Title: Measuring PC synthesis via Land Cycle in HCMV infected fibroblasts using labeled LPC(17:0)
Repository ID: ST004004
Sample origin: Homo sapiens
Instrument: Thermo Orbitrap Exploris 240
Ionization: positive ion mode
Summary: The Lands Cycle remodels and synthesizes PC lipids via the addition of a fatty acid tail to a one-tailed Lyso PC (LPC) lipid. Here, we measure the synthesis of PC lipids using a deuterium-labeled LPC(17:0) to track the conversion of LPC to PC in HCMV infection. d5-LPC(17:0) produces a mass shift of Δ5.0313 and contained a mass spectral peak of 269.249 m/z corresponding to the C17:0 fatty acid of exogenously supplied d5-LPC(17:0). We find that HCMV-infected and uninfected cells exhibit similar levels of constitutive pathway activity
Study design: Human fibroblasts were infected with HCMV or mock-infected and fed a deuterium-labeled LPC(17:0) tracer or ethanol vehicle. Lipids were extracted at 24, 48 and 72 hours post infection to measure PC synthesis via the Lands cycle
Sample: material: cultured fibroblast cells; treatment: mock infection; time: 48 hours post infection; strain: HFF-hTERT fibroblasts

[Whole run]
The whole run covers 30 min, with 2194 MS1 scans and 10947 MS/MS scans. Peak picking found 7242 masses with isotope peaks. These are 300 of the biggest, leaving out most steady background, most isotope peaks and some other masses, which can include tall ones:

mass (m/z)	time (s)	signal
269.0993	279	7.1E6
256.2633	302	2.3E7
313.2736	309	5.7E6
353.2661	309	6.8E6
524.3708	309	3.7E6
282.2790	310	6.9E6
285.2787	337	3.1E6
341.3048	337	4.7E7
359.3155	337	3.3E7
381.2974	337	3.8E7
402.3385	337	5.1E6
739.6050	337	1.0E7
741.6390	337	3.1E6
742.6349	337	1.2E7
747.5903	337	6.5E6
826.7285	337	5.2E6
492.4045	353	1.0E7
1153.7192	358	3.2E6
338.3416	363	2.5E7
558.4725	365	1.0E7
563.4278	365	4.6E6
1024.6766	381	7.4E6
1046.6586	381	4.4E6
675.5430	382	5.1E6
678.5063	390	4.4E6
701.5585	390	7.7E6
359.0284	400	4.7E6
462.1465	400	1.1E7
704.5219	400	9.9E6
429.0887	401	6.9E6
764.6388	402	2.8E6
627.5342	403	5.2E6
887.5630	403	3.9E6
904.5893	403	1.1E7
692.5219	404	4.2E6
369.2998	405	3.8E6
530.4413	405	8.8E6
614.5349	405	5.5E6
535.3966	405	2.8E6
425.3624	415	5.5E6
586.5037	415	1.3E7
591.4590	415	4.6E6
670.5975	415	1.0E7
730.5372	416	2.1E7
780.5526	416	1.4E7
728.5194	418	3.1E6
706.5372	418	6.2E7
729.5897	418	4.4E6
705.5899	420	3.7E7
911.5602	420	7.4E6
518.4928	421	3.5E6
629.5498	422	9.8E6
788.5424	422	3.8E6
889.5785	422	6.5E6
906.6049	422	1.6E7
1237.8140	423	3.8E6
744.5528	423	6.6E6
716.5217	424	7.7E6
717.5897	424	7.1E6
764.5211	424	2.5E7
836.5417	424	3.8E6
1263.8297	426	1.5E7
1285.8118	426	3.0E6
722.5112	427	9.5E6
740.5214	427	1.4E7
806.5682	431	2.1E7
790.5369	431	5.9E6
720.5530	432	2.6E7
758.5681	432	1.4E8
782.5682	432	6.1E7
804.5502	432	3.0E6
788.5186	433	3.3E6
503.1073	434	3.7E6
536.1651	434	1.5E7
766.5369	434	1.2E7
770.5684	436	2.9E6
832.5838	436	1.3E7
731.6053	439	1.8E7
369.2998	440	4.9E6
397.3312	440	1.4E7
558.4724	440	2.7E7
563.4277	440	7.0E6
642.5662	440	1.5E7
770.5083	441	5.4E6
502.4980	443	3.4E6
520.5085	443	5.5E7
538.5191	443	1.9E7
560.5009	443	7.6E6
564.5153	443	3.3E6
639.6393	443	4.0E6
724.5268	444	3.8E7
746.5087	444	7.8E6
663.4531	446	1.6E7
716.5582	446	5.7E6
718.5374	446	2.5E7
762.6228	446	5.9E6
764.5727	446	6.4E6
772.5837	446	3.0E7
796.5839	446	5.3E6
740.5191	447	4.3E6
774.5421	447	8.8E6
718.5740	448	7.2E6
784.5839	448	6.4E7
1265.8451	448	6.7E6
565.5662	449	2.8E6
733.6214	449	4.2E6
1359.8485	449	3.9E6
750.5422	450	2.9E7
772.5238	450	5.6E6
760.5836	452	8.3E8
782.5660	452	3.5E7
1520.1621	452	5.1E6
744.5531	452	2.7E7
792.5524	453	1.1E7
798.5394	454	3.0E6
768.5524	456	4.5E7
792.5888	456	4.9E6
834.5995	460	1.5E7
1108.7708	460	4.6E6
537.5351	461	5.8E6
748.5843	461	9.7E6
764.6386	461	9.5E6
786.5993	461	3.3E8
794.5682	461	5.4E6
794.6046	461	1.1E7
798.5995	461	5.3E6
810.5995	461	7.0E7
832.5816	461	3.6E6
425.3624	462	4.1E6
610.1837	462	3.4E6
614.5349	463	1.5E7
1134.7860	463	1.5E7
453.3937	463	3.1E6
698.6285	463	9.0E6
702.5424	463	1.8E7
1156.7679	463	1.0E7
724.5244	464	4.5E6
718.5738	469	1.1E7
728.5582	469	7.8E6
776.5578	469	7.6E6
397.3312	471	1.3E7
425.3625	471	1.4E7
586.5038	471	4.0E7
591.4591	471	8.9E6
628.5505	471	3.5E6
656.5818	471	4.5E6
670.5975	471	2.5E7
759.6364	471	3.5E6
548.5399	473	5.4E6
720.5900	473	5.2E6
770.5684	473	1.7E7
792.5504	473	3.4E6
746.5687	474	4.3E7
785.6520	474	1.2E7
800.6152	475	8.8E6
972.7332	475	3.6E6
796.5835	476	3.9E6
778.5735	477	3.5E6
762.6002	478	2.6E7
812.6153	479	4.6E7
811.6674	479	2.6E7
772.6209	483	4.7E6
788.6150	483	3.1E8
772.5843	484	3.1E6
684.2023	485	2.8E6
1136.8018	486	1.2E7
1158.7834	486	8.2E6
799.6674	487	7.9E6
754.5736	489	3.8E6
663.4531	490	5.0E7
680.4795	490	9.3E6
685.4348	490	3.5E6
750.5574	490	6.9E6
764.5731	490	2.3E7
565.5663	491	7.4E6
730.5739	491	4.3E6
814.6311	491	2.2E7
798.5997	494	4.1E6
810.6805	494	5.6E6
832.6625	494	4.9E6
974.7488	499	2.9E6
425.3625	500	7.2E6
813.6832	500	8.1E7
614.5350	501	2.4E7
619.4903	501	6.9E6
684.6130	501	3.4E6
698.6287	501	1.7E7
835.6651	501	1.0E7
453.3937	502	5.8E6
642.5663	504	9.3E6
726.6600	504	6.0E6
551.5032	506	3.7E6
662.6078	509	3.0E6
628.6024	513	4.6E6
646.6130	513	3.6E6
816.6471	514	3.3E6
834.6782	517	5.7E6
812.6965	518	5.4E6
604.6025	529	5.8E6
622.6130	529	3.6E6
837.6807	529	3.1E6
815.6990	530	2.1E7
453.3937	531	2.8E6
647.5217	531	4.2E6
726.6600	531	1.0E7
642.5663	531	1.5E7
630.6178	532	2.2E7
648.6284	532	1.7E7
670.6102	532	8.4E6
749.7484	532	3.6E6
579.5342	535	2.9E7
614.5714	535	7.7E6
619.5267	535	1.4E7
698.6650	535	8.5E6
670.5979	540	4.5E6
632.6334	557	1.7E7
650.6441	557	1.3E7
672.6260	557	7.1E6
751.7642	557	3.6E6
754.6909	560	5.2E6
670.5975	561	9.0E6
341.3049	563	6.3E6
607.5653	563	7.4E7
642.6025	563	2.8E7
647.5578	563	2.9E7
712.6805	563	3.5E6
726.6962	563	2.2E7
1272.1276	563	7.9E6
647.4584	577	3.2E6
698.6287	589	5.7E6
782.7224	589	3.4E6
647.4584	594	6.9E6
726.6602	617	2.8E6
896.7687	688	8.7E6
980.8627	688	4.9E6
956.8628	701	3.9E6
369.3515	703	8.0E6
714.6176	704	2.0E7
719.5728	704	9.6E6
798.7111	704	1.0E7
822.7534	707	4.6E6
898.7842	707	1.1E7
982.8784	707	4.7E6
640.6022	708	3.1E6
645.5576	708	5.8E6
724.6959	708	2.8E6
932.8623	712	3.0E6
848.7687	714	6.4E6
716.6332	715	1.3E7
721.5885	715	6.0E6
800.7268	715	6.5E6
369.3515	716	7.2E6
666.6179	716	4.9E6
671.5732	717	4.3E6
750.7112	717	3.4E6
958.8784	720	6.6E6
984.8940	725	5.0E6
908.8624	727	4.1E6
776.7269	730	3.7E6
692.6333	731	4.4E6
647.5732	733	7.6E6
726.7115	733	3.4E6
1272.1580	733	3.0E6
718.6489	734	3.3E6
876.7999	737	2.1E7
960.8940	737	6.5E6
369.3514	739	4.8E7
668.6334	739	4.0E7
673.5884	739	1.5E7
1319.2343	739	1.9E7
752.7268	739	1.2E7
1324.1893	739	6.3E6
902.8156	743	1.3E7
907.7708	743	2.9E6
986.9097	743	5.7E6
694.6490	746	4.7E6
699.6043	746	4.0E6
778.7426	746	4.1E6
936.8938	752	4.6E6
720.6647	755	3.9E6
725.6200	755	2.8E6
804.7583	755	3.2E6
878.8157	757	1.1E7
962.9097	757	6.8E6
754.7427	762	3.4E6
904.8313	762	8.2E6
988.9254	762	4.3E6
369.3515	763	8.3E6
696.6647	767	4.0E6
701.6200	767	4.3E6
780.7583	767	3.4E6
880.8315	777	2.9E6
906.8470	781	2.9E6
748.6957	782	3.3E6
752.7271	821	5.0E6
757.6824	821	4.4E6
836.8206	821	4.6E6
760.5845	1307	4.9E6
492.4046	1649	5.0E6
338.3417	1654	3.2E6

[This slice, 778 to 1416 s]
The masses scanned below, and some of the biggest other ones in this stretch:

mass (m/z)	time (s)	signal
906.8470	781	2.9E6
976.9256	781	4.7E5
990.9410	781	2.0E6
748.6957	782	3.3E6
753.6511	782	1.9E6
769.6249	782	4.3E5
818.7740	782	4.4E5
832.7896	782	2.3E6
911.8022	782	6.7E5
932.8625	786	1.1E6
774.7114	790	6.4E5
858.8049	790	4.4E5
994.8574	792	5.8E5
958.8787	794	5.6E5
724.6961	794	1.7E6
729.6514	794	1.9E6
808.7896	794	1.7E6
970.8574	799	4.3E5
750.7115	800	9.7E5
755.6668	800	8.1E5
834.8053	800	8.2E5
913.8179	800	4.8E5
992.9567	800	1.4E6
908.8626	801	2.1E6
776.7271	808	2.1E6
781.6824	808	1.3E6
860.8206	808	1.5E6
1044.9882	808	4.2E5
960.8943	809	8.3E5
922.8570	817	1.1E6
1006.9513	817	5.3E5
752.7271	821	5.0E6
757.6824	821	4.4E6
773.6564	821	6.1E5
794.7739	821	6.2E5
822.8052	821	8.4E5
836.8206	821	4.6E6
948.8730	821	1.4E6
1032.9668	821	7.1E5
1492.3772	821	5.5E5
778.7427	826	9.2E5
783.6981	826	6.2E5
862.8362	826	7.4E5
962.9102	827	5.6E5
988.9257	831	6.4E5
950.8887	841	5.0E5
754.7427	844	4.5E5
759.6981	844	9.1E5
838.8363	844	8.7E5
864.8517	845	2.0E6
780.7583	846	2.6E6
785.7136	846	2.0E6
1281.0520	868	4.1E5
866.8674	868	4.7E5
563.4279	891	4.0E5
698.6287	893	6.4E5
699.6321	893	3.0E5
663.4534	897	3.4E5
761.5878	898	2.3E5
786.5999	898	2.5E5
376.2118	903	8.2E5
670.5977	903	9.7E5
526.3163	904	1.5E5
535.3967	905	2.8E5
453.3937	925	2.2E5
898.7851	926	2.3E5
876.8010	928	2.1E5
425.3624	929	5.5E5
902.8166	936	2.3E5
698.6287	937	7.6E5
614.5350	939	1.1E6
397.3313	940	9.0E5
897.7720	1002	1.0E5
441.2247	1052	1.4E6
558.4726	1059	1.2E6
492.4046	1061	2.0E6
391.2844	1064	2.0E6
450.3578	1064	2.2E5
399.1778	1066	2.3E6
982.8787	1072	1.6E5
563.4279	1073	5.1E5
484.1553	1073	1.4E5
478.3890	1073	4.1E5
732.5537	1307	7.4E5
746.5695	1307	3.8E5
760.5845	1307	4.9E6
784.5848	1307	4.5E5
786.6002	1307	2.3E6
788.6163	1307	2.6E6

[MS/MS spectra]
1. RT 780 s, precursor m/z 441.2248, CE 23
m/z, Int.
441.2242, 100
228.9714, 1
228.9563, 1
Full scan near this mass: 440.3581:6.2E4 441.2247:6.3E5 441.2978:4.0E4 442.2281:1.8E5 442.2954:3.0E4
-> Tentative composition C24H34NaO6+. Another ion of the same compound would help confirm this.

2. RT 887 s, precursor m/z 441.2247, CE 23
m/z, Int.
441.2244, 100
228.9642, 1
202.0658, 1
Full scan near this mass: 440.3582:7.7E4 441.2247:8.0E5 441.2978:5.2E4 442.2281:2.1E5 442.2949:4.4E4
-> Tentative composition C24H34NaO6+. Another ion of the same compound would help confirm this.

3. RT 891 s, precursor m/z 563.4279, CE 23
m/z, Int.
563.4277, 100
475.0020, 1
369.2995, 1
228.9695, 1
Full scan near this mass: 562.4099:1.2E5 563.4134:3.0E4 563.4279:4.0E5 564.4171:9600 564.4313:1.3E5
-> Tentative composition C32H60NaO6+.

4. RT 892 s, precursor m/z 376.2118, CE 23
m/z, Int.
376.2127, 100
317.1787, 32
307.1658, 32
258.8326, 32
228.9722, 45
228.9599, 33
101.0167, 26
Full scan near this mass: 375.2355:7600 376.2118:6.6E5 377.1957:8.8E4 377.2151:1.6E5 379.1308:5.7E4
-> Tentative composition C21H30NO5+. This scan alone may not settle the call. Some main peaks are unassigned, so the spectrum may be mixed.

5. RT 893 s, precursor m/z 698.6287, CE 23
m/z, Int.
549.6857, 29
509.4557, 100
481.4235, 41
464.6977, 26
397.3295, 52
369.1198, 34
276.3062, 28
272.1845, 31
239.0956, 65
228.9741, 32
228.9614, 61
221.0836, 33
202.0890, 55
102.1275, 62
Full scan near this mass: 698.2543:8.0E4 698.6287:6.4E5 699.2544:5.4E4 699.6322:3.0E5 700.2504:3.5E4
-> Ion formula C42H84NO6+; adduct and structure open.

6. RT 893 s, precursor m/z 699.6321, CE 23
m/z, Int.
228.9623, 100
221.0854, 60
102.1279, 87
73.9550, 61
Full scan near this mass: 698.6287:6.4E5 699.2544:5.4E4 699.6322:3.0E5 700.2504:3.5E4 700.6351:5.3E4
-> Ion formula C42H84NO6+; adduct and structure open. What was isolated is the M+1 isotope of that ion.

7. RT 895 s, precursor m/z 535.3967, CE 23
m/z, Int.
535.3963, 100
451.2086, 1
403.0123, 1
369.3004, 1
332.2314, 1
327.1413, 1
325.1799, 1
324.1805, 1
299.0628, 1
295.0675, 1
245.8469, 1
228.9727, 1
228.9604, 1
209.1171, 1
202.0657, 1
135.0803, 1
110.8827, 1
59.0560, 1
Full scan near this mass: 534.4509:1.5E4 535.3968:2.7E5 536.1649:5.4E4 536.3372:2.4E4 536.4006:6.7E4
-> Tentative composition C30H56NaO6+. Another ion of the same compound would help confirm this.

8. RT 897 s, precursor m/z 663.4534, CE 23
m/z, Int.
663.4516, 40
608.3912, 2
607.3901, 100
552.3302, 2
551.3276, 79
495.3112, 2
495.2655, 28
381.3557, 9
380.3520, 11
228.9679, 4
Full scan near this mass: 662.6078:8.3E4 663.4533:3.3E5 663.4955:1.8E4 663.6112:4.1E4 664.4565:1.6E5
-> Likely Tris(2,4-di-tert-butylphenyl)phosphate, CC(C)(C)c1ccc(OP(=O)(Oc2ccc(C(C)(C)C)cc2C(C)(C)C)Oc2ccc(C(C)(C)C)cc2C(C)(C)C)c(C(C)(C)C)c1 (C42H63O4P, [M+H]+). Estimated probability 0.78.
Chance of each structure for C42H63O4P [M+H]+:
  Tris(2,4-di-tert-butylphenyl)phosphate, CC(C)(C)c1ccc(OP(=O)(Oc2ccc(C(C)(C)C)cc2C(C)(C)C)Oc2ccc(C(C)(C)C)cc2C(C)(C)C)c(C(C)(C)C)c1: 78%
  something else: 22%
Peak assignments:
  495.2655 C30H40O4P+
  551.3276 C34H48O4P+
  607.3901 C38H56O4P+ loss of C4H8
  663.4516 C42H64O4P+ (precursor)

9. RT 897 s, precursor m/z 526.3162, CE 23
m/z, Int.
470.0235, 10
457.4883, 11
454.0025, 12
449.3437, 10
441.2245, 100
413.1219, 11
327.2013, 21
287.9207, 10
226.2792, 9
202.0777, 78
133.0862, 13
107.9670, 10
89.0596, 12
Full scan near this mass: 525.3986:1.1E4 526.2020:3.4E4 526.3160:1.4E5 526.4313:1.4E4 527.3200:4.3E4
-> No formula scored well. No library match.

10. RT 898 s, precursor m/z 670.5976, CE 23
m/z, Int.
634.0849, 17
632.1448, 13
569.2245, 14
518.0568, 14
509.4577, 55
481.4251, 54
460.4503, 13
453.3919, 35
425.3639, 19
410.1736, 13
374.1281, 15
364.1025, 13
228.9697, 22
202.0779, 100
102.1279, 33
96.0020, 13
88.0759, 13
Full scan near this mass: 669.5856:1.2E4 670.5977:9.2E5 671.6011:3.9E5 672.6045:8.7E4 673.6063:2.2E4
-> Ion formula C40H80NO6+; adduct and structure open.

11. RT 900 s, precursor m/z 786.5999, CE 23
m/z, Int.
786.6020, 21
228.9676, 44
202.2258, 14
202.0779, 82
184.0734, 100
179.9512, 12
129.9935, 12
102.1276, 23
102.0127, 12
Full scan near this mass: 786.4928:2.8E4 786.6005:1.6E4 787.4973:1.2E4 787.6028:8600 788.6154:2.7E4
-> Tentative composition C44H85NO8P+. Estimated probability 0.82. Class: Glycerophospholipids. The spectrum may be mixed.
Peak assignments:
  102.1276 C6H16N+
  184.0734 C5H15NO4P+
  786.6020 C44H85NO8P+ (precursor)

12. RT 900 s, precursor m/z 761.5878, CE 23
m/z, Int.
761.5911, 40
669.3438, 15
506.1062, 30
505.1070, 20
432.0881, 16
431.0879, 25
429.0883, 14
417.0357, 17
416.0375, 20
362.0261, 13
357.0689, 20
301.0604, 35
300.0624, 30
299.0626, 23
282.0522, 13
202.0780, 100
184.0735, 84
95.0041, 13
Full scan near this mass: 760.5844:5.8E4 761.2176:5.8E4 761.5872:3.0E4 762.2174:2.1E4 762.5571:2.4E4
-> Tentative composition C42H83NO8P+. What was isolated is the M+1 isotope of that ion. The spectrum may be mixed.

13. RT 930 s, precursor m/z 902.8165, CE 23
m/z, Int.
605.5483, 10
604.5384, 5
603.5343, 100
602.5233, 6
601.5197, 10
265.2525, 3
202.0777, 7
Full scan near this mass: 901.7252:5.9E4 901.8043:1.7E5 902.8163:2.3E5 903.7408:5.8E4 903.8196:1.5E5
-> Level 3: TG 54:3 | C57H104O6 | [M+NH4]+.
Peak assignments:
  601.5197 C39H69O4+
  603.5343 C39H71O4+
  605.5483 C39H73O4+

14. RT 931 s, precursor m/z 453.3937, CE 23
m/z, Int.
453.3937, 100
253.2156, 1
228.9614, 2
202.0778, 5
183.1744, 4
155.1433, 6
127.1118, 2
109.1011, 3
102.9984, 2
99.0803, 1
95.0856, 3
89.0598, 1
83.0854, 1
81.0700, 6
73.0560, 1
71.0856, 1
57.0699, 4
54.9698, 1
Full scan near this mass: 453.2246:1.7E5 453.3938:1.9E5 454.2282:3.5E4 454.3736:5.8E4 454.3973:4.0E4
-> Ion formula C28H53O4+; adduct and structure open. May be an in-source fragment. Estimated probability 0.94.
Peak assignments:
  57.0699 C4H9+
  71.0856 C5H11+
  81.0700 C6H9+
  83.0854 C6H11+
  95.0856 C7H11+
  99.0803 C6H11O+
  109.1011 C8H13+
  127.1118 C8H15O+
  155.1433 C10H19O+
  183.1744 C12H23O+
  253.2156 C16H29O2+
  453.3937 C28H53O4+ (precursor)

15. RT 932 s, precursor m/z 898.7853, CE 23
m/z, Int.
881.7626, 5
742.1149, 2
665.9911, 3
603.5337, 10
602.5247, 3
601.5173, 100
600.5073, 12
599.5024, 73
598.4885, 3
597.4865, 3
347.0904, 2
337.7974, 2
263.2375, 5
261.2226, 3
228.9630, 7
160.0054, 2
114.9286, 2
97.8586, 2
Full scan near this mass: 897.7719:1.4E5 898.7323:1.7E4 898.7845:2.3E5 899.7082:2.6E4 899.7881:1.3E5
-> [M+NH4]+ of TG 54:5, C57H100O6 (rule-based lipid annotation). Sum composition; the individual chains are not resolved.
Peak assignments:
  263.2375 C18H31O+
  599.5024 C39H67O4+
  601.5173 C39H69O4+
  603.5337 C39H71O4+

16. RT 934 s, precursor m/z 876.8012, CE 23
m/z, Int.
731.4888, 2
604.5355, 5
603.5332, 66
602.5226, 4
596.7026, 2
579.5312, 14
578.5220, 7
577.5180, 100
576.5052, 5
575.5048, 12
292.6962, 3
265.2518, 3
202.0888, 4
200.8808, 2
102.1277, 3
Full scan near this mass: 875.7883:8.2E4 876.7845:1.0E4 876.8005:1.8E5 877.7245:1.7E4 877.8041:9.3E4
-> triacylglycerol; TG 52:2; C55H102O6; [M+NH4]+.
Peak assignments:
  575.5048 C37H67O4+
  577.5180 C37H69O4+
  603.5332 C39H71O4+

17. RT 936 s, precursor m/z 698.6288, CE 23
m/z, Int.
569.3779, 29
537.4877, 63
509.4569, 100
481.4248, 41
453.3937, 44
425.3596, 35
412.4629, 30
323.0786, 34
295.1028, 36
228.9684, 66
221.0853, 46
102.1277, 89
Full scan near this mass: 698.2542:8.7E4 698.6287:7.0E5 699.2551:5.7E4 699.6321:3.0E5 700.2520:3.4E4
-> Ion formula C42H84NO6+; adduct and structure open. Estimated probability 0.99. Class: Glycerolipids.
Peak assignments:
  453.3937 C28H53O4+
  481.4248 C30H57O4+
  509.4569 C32H61O4+
  537.4877 C34H65O4+

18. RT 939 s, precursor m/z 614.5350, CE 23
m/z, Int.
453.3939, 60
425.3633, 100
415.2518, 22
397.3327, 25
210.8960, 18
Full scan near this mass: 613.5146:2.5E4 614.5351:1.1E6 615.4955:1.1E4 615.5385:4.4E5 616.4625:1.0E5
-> C36H72NO6+; most likely C36H68O6 as [M+NH4]+. No structure assigned. Estimated probability 0.93.
Peak assignments:
  425.3633 C26H49O4+
  453.3939 C28H53O4+

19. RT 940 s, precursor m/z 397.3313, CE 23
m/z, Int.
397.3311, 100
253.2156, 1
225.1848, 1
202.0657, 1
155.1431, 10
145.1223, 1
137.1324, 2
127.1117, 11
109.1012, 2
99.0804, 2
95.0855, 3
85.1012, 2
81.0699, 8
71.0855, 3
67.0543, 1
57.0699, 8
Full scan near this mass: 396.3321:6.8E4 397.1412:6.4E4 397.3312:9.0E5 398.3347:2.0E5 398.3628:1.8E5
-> Ion formula C24H45O4+; adduct and structure open. May be an in-source fragment. Estimated probability 0.99.
Peak assignments:
  57.0699 C4H9+
  67.0543 C5H7+
  71.0855 C5H11+
  81.0699 C6H9+
  85.1012 C6H13+
  95.0855 C7H11+
  99.0804 C6H11O+
  109.1012 C8H13+
  127.1117 C8H15O+
  137.1324 C10H17+
  145.1223 C8H17O2+
  155.1431 C10H19O+
  225.1848 C14H25O2+
  253.2156 C16H29O2+
  397.3311 C24H45O4+ (precursor)

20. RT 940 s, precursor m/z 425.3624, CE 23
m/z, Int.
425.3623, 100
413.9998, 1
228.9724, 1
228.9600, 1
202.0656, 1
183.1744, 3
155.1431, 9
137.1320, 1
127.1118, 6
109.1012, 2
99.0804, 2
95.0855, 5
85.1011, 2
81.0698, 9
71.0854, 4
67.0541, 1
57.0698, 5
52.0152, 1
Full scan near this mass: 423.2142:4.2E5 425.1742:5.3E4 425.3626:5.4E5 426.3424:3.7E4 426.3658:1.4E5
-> Ion formula C26H49O4+; adduct and structure open. May be an in-source fragment. Estimated probability 1.00.
Peak assignments:
  57.0698 C4H9+
  67.0541 C5H7+
  71.0854 C5H11+
  81.0698 C6H9+
  85.1011 C6H13+
  95.0855 C7H11+
  99.0804 C6H11O+
  109.1012 C8H13+
  127.1118 C8H15O+
  137.1320 C10H17+
  155.1431 C10H19O+
  183.1744 C12H23O+
  425.3623 C26H49O4+ (precursor)

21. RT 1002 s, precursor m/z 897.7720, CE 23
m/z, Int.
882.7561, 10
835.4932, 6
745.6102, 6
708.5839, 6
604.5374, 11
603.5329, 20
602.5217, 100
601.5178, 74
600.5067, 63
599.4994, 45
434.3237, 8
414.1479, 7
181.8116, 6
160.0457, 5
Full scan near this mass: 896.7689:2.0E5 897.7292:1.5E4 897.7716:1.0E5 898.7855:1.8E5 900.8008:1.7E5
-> Ion formula C57H102NO6+; adduct and structure open. What was isolated is the M+1 isotope of that ion.

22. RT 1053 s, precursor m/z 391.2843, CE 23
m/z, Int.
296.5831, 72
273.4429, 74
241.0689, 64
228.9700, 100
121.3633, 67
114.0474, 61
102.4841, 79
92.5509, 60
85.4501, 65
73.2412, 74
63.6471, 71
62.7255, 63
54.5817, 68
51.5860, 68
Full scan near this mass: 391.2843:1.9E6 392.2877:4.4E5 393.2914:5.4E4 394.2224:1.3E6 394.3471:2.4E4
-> Ion formula C24H39O4+; adduct and structure open. Another ion of the same compound would help confirm this. Some main peaks are unassigned, so the spectrum may be mixed.

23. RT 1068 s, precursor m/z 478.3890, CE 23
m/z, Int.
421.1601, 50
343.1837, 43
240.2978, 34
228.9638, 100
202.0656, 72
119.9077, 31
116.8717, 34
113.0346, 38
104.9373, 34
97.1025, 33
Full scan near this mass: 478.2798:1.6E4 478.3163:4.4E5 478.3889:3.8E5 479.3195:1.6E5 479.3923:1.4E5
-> Tentative composition C29H52NO4+. This scan alone may not settle the call. Some main peaks are unassigned, so the spectrum may be mixed. The spectrum may be mixed.

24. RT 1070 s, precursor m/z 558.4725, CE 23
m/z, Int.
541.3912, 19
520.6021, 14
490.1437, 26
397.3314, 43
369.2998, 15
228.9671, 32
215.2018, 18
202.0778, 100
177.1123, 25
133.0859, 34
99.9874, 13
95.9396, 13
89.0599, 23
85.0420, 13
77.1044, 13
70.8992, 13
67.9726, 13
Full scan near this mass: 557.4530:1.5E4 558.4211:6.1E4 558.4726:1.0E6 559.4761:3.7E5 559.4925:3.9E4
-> Ion formula C32H64NO6+; adduct and structure open. This scan alone may not settle the call.

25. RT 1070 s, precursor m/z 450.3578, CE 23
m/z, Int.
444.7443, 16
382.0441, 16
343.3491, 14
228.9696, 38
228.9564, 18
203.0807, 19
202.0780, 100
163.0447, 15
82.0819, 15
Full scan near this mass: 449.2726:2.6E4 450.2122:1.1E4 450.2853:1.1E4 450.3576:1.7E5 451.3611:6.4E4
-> Tentative composition C27H48NO4+. This scan alone may not settle the call. Some main peaks are unassigned, so the spectrum may be mixed.

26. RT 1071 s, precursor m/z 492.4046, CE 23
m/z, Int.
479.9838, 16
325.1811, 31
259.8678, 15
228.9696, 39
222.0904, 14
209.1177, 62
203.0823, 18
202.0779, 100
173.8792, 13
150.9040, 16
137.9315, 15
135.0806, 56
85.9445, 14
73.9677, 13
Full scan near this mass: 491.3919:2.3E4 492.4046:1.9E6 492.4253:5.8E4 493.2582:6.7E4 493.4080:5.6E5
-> Tentative composition C30H54NO4+. This scan alone may not settle the call.

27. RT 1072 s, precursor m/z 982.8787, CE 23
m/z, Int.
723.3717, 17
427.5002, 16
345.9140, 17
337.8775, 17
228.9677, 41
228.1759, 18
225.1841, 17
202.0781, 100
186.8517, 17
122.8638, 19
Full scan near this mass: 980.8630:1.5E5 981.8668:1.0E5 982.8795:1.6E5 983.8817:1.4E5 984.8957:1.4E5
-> C63H116NO6+; most likely C63H112O6 as [M+NH4]+. No structure assigned. Some main peaks are unassigned, so the spectrum may be mixed.

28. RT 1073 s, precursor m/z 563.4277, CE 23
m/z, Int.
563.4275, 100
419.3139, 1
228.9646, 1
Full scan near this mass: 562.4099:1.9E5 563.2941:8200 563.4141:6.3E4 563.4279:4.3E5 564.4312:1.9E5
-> Tentative composition C32H60NaO6+.

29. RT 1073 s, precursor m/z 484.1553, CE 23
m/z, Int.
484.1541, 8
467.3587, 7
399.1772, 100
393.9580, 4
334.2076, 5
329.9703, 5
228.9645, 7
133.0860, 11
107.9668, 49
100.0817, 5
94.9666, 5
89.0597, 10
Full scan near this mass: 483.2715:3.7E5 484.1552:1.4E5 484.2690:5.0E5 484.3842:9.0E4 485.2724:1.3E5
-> No formula scored well. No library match. The spectrum may be mixed.

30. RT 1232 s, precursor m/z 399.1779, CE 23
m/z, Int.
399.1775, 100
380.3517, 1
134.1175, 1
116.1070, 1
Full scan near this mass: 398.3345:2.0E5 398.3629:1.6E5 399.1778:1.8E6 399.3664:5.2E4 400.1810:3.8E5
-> Tentative composition C21H28NaO6+. Another ion of the same compound would help confirm this.

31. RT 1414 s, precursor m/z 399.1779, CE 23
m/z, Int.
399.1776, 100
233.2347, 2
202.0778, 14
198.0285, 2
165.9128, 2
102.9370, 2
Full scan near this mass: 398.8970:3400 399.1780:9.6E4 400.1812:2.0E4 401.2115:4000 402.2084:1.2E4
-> Tentative formulas, best first: C16H32O9P+, score 0.10. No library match.

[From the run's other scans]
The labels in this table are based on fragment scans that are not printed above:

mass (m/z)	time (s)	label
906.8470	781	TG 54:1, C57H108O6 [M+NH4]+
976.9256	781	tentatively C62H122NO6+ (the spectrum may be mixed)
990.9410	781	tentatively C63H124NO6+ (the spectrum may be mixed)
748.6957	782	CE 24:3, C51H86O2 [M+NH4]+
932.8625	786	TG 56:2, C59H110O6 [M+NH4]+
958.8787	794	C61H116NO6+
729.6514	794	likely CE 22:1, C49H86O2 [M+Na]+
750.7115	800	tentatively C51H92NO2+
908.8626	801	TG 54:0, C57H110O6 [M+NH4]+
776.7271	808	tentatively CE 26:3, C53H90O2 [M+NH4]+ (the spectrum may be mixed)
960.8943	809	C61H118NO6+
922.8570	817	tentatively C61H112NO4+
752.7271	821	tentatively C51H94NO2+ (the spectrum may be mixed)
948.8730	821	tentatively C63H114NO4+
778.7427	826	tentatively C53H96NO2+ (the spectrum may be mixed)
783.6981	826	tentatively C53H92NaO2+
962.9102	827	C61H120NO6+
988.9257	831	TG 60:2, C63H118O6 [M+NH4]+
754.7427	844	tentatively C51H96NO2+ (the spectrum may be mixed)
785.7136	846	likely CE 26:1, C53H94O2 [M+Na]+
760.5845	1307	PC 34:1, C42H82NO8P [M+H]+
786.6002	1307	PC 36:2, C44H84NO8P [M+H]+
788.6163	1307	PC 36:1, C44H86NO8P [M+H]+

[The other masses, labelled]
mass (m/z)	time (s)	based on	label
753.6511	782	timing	probably [M+Na]+ of the molecule that gives 748.6957 (CE 24:3)
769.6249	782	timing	probably [M+K]+ of the molecule that gives 748.6957 (CE 24:3)
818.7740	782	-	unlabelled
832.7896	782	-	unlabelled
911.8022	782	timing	probably [M+Na]+ of the molecule that gives 906.8470 (TG 54:1)
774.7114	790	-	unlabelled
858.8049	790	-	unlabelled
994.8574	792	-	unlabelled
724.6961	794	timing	probably [M+NH4]+ of the molecule that gives 729.6514 (likely CE 22:1)
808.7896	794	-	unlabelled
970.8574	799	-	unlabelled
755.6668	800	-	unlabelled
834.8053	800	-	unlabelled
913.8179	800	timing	probably [M+Na]+ of the molecule that gives 908.8626 (TG 54:0)
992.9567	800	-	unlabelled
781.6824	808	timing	probably [M+Na]+ of the molecule that gives 776.7271 (tentatively CE 26:3)
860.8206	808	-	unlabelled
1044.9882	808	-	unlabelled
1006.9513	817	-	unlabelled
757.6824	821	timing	probably [M+Na]+ of the molecule that gives 752.7271 (tentatively C51H90O2)
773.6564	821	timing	probably [M+K]+ of the molecule that gives 752.7271 (tentatively C51H90O2)
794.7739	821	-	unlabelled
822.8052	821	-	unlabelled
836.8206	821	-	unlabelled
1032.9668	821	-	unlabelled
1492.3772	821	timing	probably [2M+Na]+ of the molecule that gives 752.7271 (tentatively C51H90O2)
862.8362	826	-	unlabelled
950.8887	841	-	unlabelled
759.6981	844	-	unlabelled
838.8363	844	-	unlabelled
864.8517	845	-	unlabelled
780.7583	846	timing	probably [M+NH4]+ of the molecule that gives 785.7136 (likely CE 26:1)
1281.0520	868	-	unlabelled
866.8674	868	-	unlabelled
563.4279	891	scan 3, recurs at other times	tentatively C32H60NaO6+ (perhaps background, or a peak's tail)
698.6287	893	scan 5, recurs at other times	probably C42H84NO6+ (perhaps background, or a peak's tail)
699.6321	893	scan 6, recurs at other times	perhaps an isotope peak of C42H84NO6+ (perhaps background, or a peak's tail)
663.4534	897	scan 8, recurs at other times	likely Tris(2,4-di-tert-butylphenyl)phosphate, C42H63O4P [M+H]+, usually a lab contaminant (perhaps background, or a peak's tail)
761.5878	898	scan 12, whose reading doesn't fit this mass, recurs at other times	unlabelled (perhaps background, or a peak's tail)
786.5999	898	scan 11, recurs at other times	tentatively C44H85NO8P+ (the spectrum may be mixed) (perhaps background, or a peak's tail)
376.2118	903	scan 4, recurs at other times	tentatively C21H30NO5+ (the spectrum may be mixed) (perhaps background, or a peak's tail)
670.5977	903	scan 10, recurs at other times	probably C40H80NO6+ (perhaps background, or a peak's tail)
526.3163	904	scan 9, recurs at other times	unlabelled (perhaps background, or a peak's tail)
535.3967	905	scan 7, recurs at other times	tentatively C30H56NaO6+ (perhaps background, or a peak's tail)
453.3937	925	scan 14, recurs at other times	C28H53O4+ (perhaps background, or a peak's tail)
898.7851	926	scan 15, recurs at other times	TG 54:5, C57H100O6 [M+NH4]+ (perhaps background, or a peak's tail)
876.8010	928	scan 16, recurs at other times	TG 52:2, C55H102O6 [M+NH4]+ (perhaps background, or a peak's tail)
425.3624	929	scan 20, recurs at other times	C26H49O4+ (perhaps background, or a peak's tail)
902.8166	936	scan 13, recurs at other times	TG 54:3, C57H104O6 [M+NH4]+ (perhaps background, or a peak's tail)
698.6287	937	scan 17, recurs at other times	C42H84NO6+ (perhaps background, or a peak's tail)
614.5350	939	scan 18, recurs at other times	probably C36H68O6 [M+NH4]+ (perhaps background, or a peak's tail)
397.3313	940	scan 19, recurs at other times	C24H45O4+ (perhaps background, or a peak's tail)
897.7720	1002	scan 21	perhaps an isotope peak of C57H102NO6+
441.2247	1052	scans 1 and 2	tentatively C24H34NaO6+
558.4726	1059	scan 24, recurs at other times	probably C32H64NO6+ (perhaps background, or a peak's tail)
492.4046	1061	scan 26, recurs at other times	tentatively C30H54NO4+ (perhaps background, or a peak's tail)
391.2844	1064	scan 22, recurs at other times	probably C24H39O4+ (the spectrum may be mixed) (perhaps background, or a peak's tail)
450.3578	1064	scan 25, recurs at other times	tentatively C27H48NO4+ (the spectrum may be mixed) (perhaps background, or a peak's tail)
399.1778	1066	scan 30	tentatively C21H28NaO6+
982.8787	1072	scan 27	probably C63H112O6 [M+NH4]+ (the spectrum may be mixed)
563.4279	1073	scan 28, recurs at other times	tentatively C32H60NaO6+ (perhaps background, or a peak's tail)
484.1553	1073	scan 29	unlabelled
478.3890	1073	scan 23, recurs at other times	tentatively C29H52NO4+ (the spectrum may be mixed) (perhaps background, or a peak's tail)
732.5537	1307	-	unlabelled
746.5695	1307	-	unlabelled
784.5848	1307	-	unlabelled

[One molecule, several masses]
- At 781 s, 2 masses probably come from one molecule, TG 54:1 (C57H108O6): 906.8470 [M+NH4]+ and 911.8022 [M+Na]+.
- At 782 s, 3 masses probably come from one molecule, CE 24:3 (C51H86O2): 748.6957 [M+NH4]+, 753.6511 [M+Na]+ and 769.6249 [M+K]+.
- At 794 s, 2 masses probably come from one molecule, likely CE 22:1 (C49H86O2): 729.6514 [M+Na]+ and 724.6961 [M+NH4]+.
- At 801 s, 2 masses probably come from one molecule, TG 54:0 (C57H110O6): 908.8626 [M+NH4]+ and 913.8179 [M+Na]+.
- At 808 s, 2 masses probably come from one molecule, tentatively CE 26:3 (C53H90O2): 776.7271 [M+NH4]+ and 781.6824 [M+Na]+.
- At 821 s, 4 masses probably come from one molecule, C51H90O2: 752.7271 [M+NH4]+, 757.6824 [M+Na]+, 773.6564 [M+K]+ and 1492.3772 [2M+Na]+.
- At 846 s, 2 masses probably come from one molecule, likely CE 26:1 (C53H94O2): 785.7136 [M+Na]+ and 780.7583 [M+NH4]+.